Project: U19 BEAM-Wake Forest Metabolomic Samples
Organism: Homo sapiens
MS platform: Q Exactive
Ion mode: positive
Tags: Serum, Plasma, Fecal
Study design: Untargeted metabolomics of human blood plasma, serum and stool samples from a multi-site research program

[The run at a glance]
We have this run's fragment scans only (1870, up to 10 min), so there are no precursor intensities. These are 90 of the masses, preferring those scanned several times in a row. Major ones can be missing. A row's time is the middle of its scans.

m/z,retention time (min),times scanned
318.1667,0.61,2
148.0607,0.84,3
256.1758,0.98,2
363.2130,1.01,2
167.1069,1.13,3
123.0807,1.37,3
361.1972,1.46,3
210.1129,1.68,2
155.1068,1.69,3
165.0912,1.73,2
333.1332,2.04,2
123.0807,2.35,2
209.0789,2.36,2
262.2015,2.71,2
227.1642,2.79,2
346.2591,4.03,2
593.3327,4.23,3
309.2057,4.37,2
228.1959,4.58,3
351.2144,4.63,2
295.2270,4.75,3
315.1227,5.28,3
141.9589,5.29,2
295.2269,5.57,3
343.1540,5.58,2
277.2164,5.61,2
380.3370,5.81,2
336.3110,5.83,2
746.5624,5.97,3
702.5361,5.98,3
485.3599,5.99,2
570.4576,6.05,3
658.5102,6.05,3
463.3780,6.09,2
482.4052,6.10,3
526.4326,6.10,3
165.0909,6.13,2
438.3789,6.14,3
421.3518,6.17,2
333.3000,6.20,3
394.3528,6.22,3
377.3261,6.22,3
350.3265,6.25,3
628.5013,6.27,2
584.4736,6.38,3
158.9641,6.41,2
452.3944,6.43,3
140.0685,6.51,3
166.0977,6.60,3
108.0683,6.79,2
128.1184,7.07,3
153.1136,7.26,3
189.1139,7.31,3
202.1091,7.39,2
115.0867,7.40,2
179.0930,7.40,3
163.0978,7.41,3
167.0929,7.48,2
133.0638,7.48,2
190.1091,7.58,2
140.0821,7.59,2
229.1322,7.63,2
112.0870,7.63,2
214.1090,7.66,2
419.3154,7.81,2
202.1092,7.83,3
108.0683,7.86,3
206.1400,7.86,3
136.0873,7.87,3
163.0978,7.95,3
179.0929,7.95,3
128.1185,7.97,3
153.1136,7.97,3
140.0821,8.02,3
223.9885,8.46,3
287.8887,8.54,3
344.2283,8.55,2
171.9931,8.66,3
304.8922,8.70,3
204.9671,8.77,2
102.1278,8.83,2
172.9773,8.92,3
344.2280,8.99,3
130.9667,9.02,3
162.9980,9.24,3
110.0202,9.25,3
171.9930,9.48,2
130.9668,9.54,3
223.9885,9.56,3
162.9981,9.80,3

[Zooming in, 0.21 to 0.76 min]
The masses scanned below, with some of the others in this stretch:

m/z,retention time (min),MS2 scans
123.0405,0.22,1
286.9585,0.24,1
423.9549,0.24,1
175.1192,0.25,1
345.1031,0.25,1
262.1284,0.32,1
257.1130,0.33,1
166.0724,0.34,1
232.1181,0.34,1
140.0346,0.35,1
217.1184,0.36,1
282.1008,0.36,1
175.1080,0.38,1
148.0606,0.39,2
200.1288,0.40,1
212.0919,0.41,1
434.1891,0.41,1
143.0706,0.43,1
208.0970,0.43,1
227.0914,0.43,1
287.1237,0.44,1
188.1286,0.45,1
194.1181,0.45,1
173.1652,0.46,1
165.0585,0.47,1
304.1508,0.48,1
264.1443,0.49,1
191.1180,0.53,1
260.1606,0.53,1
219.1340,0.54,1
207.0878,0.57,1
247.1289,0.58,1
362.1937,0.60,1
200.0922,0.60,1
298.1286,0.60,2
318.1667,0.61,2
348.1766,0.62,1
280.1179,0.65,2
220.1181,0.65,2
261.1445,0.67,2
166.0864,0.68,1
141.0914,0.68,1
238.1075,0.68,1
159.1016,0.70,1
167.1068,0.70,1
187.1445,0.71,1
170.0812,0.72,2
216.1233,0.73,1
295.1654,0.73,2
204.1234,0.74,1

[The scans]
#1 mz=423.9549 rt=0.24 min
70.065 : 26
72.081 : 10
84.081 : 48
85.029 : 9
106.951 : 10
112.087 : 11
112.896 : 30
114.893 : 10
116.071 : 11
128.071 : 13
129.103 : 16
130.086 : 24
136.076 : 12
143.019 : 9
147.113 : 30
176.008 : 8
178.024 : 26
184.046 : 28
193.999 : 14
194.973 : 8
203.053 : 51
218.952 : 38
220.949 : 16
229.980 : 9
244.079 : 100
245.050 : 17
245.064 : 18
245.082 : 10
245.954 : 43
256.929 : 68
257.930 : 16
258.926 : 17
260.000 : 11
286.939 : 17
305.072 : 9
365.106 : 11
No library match. No formula scored well. By mass alone: 147.113 C6H15N2O2+, 136.076 C8H10NO+, 130.086 C6H12NO2+, 129.103 C6H13N2O+, 128.071 C6H10NO2+, 116.071 C5H10NO2+, 112.087 C5H10N3+, 85.029 C4H5O2+, 84.081 C5H10N+, 72.081 C4H10N+, 70.065 C4H8N+.

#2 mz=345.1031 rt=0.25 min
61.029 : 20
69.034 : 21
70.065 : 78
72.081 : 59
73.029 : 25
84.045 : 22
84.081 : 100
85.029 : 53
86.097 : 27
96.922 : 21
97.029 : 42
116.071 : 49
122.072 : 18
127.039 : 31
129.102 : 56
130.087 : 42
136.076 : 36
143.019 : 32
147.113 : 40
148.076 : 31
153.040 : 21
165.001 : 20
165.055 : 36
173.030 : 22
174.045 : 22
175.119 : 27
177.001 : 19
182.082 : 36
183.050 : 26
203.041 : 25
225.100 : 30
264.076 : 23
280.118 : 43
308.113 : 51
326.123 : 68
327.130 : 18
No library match. No formula scored well. Neutral losses: C6H10O5 to 183.050. By mass alone: 147.113 C6H15N2O2+, 136.076 C8H10NO+, 130.087 C6H12NO2+, 129.102 C6H13N2O+, 127.039 C6H7O3+, 122.072 C6H8N3+, 116.071 C5H10NO2+, 97.029 C5H5O2+, 86.097 C5H12N+, 85.029 C4H5O2+, 84.081 C5H10N+, 84.045 C4H6NO+, 73.029 C3H5O2+, 72.081 C4H10N+, 70.065 C4H8N+, 69.034 C4H5O+, 61.029 C2H5O2+.

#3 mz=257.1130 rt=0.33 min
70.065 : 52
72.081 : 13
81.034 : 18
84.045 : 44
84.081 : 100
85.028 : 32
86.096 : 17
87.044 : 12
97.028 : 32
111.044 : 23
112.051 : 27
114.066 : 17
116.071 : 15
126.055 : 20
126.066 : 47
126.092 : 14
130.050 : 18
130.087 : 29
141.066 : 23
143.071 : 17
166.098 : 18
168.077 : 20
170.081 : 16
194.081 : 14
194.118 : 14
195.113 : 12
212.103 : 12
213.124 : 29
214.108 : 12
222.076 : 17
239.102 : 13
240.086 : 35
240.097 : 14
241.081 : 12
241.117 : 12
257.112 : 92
Ion C11H17N2O5+, likely [M+H]+ of C11H16N2O5; structure open. Confidence 0.75.
Fragment ions: 70.065 C4H8N+ | 72.081 C4H10N+ | 81.034 C5H5O+ | 84.045 C4H6NO+ | 84.081 C5H10N+ | 85.028 C4H5O2+ | 86.096 C5H12N+ | 87.044 C4H7O2+ | 97.028 C5H5O2+ | 111.044 C6H7O2+ | 116.071 C5H10NO2+ | 126.055 C6H8NO2+ | 126.092 C7H12NO+ | 130.050 C5H8NO3+ | 130.087 C6H12NO2+ | 141.066 C6H9N2O2+ | 143.071 C7H11O3+ | 170.081 C8H12NO3+ (loss of C3H5NO2) | 194.081 C10H12NO3+ (loss of CH5NO2) | 195.113 C10H15N2O2+ (loss of CH2O3) | 213.124 C10H17N2O3+ (loss of CO2) | 214.108 C10H16NO4+ (loss of HNCO) | 222.076 C11H12NO4+ (loss of H2O + NH3) | 257.112 C11H17N2O5+ precursor
Ranked candidates for C11H16N2O5 [M+H]+: O=C(O)C1CCCN1C(=O)C1CCCN1C(=O)O (0.41) | something else (0.59)

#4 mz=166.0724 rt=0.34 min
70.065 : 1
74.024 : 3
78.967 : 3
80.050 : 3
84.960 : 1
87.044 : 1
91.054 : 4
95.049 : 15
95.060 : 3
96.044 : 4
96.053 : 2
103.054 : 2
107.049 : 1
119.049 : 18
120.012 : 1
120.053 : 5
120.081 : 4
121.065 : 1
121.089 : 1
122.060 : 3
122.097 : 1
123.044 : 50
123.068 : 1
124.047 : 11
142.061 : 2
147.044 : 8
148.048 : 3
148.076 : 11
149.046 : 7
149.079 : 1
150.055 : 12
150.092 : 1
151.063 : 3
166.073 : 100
Tentative composition C6H8N5O+.

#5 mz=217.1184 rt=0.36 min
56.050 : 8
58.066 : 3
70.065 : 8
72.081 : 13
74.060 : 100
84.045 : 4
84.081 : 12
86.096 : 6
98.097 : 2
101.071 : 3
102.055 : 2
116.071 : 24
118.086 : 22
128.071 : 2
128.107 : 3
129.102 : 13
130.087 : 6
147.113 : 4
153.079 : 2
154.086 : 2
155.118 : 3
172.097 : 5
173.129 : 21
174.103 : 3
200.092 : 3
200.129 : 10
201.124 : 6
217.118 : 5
Tentatively H-thr-pro-oh, CC(O)C(N)C(=O)N1CCCC1C(=O)O or a related isomer (C9H16N2O4, [M+H]+). Confidence 0.70. Likely class: Carboxylic acids and derivatives.
Fragment ions: 56.050 C3H6N+ | 70.065 C4H8N+ | 72.081 C4H10N+ | 74.060 C3H8NO+ | 84.045 C4H6NO+ | 84.081 C5H10N+ | 86.096 C5H12N+ | 116.071 C5H10NO2+ | 118.086 C5H12NO2+ (loss of C4H5NO2) | 129.102 C6H13N2O+ (loss of C3H4O3) | 130.087 C6H12NO2+ (loss of C3H5NO2) | 147.113 C6H15N2O2+ (loss of C3H2O2) | 172.097 C8H14NO3+ (loss of CH3NO) | 173.129 C8H17N2O2+ (loss of CO2) | 217.118 C9H17N2O4+ precursor

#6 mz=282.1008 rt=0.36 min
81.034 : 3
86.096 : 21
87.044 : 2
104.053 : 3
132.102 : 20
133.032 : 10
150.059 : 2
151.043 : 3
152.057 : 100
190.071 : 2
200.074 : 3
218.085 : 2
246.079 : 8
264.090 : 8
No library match. No formula scored well. By mass alone: 132.102 C6H14NO2+, 86.096 C5H12N+.

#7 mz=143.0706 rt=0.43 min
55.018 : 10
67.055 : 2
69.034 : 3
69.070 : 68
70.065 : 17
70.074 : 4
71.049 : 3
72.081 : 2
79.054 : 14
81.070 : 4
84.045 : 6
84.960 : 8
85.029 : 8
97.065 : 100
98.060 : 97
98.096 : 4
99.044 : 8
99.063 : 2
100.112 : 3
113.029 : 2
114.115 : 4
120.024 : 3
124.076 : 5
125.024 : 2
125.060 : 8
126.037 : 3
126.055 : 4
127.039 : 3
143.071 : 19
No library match. No formula scored well. Neutral losses: CH2O2 to 97.065, CH2O2 + H2O to 79.054, C2H2O3 to 69.070. By mass alone: 125.060 C7H9O2+, 99.044 C5H7O2+, 98.060 C5H8NO+, 97.065 C6H9O+, 85.029 C4H5O2+, 84.045 C4H6NO+, 79.054 C6H7+, 70.065 C4H8N+, 69.070 C5H9+, 55.018 C3H3O+.

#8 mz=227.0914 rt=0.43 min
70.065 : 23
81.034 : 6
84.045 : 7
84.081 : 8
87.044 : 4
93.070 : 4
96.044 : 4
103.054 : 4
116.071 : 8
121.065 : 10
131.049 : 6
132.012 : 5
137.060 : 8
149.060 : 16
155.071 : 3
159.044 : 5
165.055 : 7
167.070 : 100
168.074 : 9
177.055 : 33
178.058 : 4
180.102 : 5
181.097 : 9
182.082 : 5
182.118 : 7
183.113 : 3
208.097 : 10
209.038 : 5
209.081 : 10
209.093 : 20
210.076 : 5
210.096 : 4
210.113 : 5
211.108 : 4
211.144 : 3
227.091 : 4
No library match. No formula scored well. Neutral losses: H2O to 209.081, C2H4O2 to 167.070. By mass alone: 137.060 C8H9O2+, 121.065 C8H9O+, 116.071 C5H10NO2+, 84.081 C5H10N+, 84.045 C4H6NO+, 81.034 C5H5O+, 70.065 C4H8N+.

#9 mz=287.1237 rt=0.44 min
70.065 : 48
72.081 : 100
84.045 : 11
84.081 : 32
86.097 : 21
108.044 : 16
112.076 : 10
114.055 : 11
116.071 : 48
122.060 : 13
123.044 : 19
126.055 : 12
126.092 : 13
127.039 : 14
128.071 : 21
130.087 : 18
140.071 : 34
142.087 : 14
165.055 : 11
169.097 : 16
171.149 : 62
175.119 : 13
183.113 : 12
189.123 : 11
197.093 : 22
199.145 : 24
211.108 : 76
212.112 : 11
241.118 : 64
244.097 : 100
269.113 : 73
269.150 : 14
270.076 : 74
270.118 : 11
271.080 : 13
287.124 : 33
Ion C12H19N2O6+, likely [M+H]+ of C12H18N2O6; structure open. Confidence 0.81. Likely class: Carboxylic acids and derivatives.
Fragment ions: 70.065 C4H8N+ | 72.081 C4H10N+ | 84.045 C4H6NO+ | 84.081 C5H10N+ | 86.097 C5H12N+ | 108.044 C6H6NO+ | 112.076 C6H10NO+ | 114.055 C5H8NO2+ | 116.071 C5H10NO2+ | 122.060 C7H8NO+ | 123.044 C7H7O2+ | 126.055 C6H8NO2+ | 126.092 C7H12NO+ | 127.039 C6H7O3+ | 128.071 C6H10NO2+ | 130.087 C6H12NO2+ | 140.071 C7H10NO2+ | 142.087 C7H12NO2+ | 165.055 C9H9O3+ | 169.097 C8H13N2O2+ | 171.149 C9H19N2O+ | 183.113 C9H15N2O2+ | 189.123 C8H17N2O3+ (loss of C4H2O3) | 197.093 C9H13N2O3+ (loss of C3H6O3) | 199.145 C10H19N2O2+ (loss of C2O4) | 211.108 C10H15N2O3+ (loss of C2H4O3) | 241.118 C11H17N2O4+ (loss of CH2O2) | 269.113 C12H17N2O5+ (loss of H2O) | 287.124 C12H19N2O6+ precursor

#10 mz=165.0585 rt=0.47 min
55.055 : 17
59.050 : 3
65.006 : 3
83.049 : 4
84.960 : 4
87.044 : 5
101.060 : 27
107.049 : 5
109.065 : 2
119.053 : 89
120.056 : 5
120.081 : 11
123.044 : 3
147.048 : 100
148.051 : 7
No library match. Tentative formulas, best first: C6H13O3S+ 0.62. If right, neutral C6H12O3S, [M+H]+. Assuming C6H13O3S+: assigned ions: 147.048 C6H11O2S+, 119.053 C5H11OS+, 101.060 C5H9O2+, 87.044 C4H7O2+, 83.049 C5H7O+, 55.055 C4H7+. Neutral losses: H2O to 147.048, CH2O2 to 119.053.

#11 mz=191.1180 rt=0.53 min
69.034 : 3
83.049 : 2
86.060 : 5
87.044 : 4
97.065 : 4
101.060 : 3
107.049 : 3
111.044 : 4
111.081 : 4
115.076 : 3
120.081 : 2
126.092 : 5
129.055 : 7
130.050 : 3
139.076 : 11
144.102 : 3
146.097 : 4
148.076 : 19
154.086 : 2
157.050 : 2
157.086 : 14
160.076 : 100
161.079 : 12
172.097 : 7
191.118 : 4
[M+H]+ of C11H14N2O, probably N-Methylserotonin, CNCCc1c[nH]c2ccc(O)cc12. Confidence 0.72. Likely class: Indoles and derivatives.
Fragment ions: 86.060 C4H8NO+ | 126.092 C7H12NO+ (loss of C4H3N) | 146.097 C10H12N+ (loss of CH3NO) | 148.076 C9H10NO+ (loss of C2H5N) | 160.076 C10H10NO+ (loss of CH5N) | 191.118 C11H15N2O+ precursor
Ranked candidates for C11H14N2O [M+H]+: N-Methylserotonin, CNCCc1c[nH]c2ccc(O)cc12 (0.72) | something else (0.28)

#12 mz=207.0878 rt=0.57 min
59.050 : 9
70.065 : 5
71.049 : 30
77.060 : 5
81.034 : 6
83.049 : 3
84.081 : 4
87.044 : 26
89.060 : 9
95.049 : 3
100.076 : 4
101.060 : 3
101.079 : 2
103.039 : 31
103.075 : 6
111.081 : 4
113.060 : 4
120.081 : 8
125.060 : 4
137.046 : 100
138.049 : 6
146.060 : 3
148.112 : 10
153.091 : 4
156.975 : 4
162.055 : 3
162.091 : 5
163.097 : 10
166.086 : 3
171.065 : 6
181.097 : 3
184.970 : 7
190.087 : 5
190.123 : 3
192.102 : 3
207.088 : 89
Ion C9H11N4O2+, likely [M+H]+ of C9H10N4O2; structure open. Confidence 0.79.
Fragment ions: 59.050 C3H7O+ | 70.065 C4H8N+ | 71.049 C4H7O+ | 81.034 C5H5O+ | 87.044 C4H7O2+ | 120.081 C8H10N+ (loss of CHN3O2) | 125.060 C7H9O2+ (loss of C2H2N4) | 137.046 C5H5N4O+ (loss of C4H6O) | 207.088 C9H11N4O2+ precursor
Ranked candidates for C9H10N4O2 [M+H]+: CC(=O)CCn1cnc2c(=O)[nH]cnc21 (in silico) (0.09) | CC(=O)CCn1cnc2nc[nH]c(=O)c21 (in silico) (0.05) | 9-(oxolan-2-yl)-1H-purin-6-one, O=c1[nH]cnc2c1ncn2C1CCCO1 (0.04) | 9-[(Z)-4-hydroxybut-2-enyl]-1H-purin-6-one, O=c1[nH]cnc2c1ncn2CC=CCO (0.03) | something else (0.79)

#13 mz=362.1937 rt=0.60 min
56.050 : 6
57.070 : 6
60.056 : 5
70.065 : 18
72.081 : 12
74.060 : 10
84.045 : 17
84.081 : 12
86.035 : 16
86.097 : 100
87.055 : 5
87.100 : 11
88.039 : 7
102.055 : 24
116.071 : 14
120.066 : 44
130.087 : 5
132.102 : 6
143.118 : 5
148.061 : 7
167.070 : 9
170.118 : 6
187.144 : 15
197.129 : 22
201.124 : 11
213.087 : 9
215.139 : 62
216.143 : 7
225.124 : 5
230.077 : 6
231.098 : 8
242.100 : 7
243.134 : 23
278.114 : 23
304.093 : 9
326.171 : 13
Ion C15H28N3O7+, likely [M+H]+ of C15H27N3O7; structure open. Confidence 0.97. Likely class: Polypeptides.
Fragment ions: 56.050 C3H6N+ | 57.070 C4H9+ | 70.065 C4H8N+ | 72.081 C4H10N+ | 74.060 C3H8NO+ | 84.045 C4H6NO+ | 84.081 C5H10N+ | 86.097 C5H12N+ | 87.055 C3H7N2O+ | 88.039 C3H6NO2+ | 102.055 C4H8NO2+ | 116.071 C5H10NO2+ | 120.066 C4H10NO3+ | 130.087 C6H12NO2+ | 132.102 C6H14NO2+ | 143.118 C7H15N2O+ | 148.061 C5H10NO4+ | 167.070 C9H11O3+ | 170.118 C9H16NO2+ | 187.144 C9H19N2O2+ | 197.129 C10H17N2O2+ | 201.124 C9H17N2O3+ | 213.087 C9H13N2O4+ | 215.139 C10H19N2O3+ | 225.124 C11H17N2O3+ | 230.077 C8H12N3O5+ | 231.098 C9H15N2O5+ | 243.134 C11H19N2O4+ | 278.114 C13H16N3O4+ | 326.171 C15H24N3O5+ (loss of 2 H2O)
Ranked candidates for C15H27N3O7 [M+H]+: Leu-Glu-Thr, CC(C)CC(N)C(=O)NC(CCC(=O)O)C(=O)NC(C(=O)O)C(C)O (0.09) | Ile-Glu-Thr, CCC(C)C(N)C(=O)NC(CCC(=O)O)C(=O)NC(C(=O)O)C(C)O (0.05) | Leu-Thr-Glu, CC(C)CC(N)C(=O)NC(C(=O)NC(CCC(=O)O)C(=O)O)C(C)O (0.04) | something else (0.82)

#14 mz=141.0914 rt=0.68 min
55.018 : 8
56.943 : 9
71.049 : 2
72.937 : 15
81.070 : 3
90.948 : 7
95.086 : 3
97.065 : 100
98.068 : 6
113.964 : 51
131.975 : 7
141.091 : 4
Ion formula C8H13O2+; adduct and structure open. Confidence 1.00.
Fragment ions: 55.018 C3H3O+ (loss of C5H10O) | 97.065 C6H9O+ (loss of C2H4O) | 141.091 C8H13O2+ precursor
Ranked candidates for C8H12O2 [M+H]+: ethenyl hex-2-enoate, C=COC(=O)C=CCCC (0.23) | 6-ethenoxyhex-1-en-3-one, C=COCCCC(=O)C=C (0.07) | CCCC=CC(=O)CC=O (in silico) (0.05) | 5-oxooct-6-enal, CC=CC(=O)CCCC=O (0.04) | ethenyl 4-methylpent-2-enoate, C=COC(=O)C=CC(C)C (0.04) | something else (0.57)

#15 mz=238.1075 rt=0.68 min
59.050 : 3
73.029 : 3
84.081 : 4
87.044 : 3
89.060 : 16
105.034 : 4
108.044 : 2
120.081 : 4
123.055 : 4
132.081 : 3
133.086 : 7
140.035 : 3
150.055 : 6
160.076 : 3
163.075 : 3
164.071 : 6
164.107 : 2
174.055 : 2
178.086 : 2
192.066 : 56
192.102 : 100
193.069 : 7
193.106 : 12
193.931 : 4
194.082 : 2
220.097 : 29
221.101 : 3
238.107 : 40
Ion formula C12H16NO4+; adduct and structure open. Confidence 1.00. Likely class: Carboxylic acids and derivatives.
Fragment ions: 89.060 C4H9O2+ | 120.081 C8H10N+ | 133.086 C6H13O3+ | 150.055 C8H8NO2+ (loss of C4H8O2) | 164.071 C9H10NO2+ (loss of C3H6O2) | 192.066 C10H10NO3+ (loss of C2H6O) | 192.102 C11H14NO2+ (loss of CH2O2) | 220.097 C12H14NO3+ (loss of H2O) | 238.107 C12H16NO4+ precursor

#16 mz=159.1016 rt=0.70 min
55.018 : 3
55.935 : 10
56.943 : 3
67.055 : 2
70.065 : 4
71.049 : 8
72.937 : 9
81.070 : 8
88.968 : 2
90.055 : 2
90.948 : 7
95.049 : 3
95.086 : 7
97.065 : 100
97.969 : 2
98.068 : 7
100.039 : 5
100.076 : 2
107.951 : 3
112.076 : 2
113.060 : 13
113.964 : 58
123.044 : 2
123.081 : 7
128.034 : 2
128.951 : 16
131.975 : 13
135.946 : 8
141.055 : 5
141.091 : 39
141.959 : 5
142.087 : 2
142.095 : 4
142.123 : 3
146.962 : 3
Ion C8H15O3+, likely [M+H]+ of C8H14O3; structure open. Confidence 0.93.
Fragment ions: 71.049 C4H7O+ (loss of C4H8O2) | 81.070 C6H9+ (loss of C2H6O3) | 95.086 C7H11+ (loss of CH2O2 + H2O) | 97.065 C6H9O+ (loss of C2H6O2) | 113.060 C6H9O2+ (loss of C2H6O) | 123.081 C8H11O+ (loss of 2 H2O) | 141.091 C8H13O2+ (loss of H2O)

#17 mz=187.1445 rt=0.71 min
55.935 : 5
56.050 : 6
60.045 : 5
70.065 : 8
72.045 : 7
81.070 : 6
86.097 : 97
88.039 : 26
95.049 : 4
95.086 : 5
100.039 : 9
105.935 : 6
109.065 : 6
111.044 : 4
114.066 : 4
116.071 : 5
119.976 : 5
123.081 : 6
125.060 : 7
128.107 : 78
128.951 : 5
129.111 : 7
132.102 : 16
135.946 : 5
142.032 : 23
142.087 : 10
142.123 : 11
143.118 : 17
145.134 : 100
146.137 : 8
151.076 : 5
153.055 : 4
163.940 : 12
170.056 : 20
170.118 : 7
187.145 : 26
Formula C9H18N2O2, ion [M+H]+. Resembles N-(5-acetamidopentyl)acetamide (CC(=O)NCCCCCNC(C)=O) but not peak for peak; possibly an isomer. Class: Carboxylic acids and derivatives.
Fragment ions: 60.045 C2H6NO+ | 72.045 C3H6NO+ | 86.097 C5H12N+ | 128.107 C7H14NO+ (loss of C2H5NO) | 145.134 C7H17N2O+ (loss of C2H2O) | 187.145 C9H19N2O2+ precursor

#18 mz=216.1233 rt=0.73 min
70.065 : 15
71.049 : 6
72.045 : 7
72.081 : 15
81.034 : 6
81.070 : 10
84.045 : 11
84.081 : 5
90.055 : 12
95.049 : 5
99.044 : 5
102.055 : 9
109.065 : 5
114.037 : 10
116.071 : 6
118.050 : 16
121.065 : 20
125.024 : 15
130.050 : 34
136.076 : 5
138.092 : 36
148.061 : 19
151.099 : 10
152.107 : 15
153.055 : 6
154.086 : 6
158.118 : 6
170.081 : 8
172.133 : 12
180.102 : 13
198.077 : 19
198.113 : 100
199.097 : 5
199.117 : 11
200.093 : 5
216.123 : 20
Ion formula C10H18NO4+; adduct and structure open. May be an in-source fragment. Confidence 1.00.
Fragment ions: 70.065 C4H8N+ | 71.049 C4H7O+ | 72.045 C3H6NO+ | 72.081 C4H10N+ | 81.034 C5H5O+ | 81.070 C6H9+ | 84.045 C4H6NO+ | 84.081 C5H10N+ | 90.055 C3H8NO2+ | 95.049 C6H7O+ | 99.044 C5H7O2+ | 102.055 C4H8NO2+ | 109.065 C7H9O+ | 116.071 C5H10NO2+ | 118.050 C4H8NO3+ (loss of C6H10O) | 121.065 C8H9O+ | 130.050 C5H8NO3+ (loss of C5H10O) | 136.076 C8H10NO+ | 138.092 C8H12NO+ (loss of C2H6O3) | 148.061 C5H10NO4+ (loss of C5H8) | 151.099 C9H13NO+• | 152.107 C9H14NO+ (loss of CH2O2 + H2O) | 153.055 C8H9O3+ | 154.086 C8H12NO2+ (loss of C2H6O2) | 158.118 C8H16NO2+ (loss of C2H2O2) | 170.081 C8H12NO3+ (loss of C2H6O) | 172.133 C9H18NO2+ (loss of CO2) | 180.102 C10H14NO2+ (loss of 2 H2O) | 198.113 C10H16NO3+ (loss of H2O) | 199.097 C10H15O4+ (loss of NH3) | 200.093 C9H14NO4+ (loss of CH4) | 216.123 C10H18NO4+ precursor

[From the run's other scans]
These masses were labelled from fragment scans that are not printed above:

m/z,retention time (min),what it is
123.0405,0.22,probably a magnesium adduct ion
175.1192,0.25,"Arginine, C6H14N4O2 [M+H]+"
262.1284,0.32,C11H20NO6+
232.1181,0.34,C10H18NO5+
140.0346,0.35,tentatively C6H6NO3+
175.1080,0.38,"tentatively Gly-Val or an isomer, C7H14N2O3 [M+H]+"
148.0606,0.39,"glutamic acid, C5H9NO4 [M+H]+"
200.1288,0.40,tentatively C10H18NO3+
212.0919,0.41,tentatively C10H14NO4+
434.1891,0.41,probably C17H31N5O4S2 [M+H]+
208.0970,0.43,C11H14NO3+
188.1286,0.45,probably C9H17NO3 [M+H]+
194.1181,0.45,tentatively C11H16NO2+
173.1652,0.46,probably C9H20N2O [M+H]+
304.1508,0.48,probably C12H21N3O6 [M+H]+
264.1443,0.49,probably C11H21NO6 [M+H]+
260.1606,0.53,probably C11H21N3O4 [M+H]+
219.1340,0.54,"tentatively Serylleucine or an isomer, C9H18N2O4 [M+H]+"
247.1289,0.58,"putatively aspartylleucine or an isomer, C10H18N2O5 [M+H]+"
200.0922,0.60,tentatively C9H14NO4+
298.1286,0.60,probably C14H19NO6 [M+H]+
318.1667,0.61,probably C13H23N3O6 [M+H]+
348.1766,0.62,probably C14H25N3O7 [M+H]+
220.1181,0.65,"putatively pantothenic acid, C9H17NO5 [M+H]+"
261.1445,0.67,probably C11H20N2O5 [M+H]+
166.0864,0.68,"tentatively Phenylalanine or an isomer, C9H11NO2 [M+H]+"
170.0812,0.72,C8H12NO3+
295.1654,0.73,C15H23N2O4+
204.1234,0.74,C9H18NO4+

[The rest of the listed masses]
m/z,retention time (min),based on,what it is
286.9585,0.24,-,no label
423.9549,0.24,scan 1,no label
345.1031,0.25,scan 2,no label
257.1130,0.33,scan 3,probably C11H16N2O5 [M+H]+
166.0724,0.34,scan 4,tentatively C6H8N5O+
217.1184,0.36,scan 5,"tentatively H-thr-pro-oh or an isomer, C9H16N2O4 [M+H]+"
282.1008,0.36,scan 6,no label
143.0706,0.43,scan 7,no label
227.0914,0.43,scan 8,no label
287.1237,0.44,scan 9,probably C12H18N2O6 [M+H]+
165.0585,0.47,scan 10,no label
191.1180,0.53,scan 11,"likely N-Methylserotonin, C11H14N2O [M+H]+"
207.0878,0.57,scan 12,probably C9H10N4O2 [M+H]+
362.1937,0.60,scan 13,probably C15H27N3O7 [M+H]+
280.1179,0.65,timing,probably [M+H-H2O]+ of the molecule that gives 298.1286 (C14H19NO6)
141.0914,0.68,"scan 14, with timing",probably [M+H-H2O]+ of the molecule that gives 159.1016 (C8H14O3)
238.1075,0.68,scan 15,C12H16NO4+
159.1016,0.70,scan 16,probably C8H14O3 [M+H]+
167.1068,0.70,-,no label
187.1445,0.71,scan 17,"tentatively N-(5-acetamidopentyl)acetamide or an isomer, C9H18N2O2 [M+H]+"
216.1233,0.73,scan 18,C10H18NO4+

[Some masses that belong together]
- At 0.60 min, 2 masses probably come from one molecule, C14H19NO6: 298.1286 [M+H]+ and 280.1179 [M+H-H2O]+.
- At 0.70 min, 2 masses probably come from one molecule, C8H14O3: 159.1016 [M+H]+ and 141.0914 [M+H-H2O]+.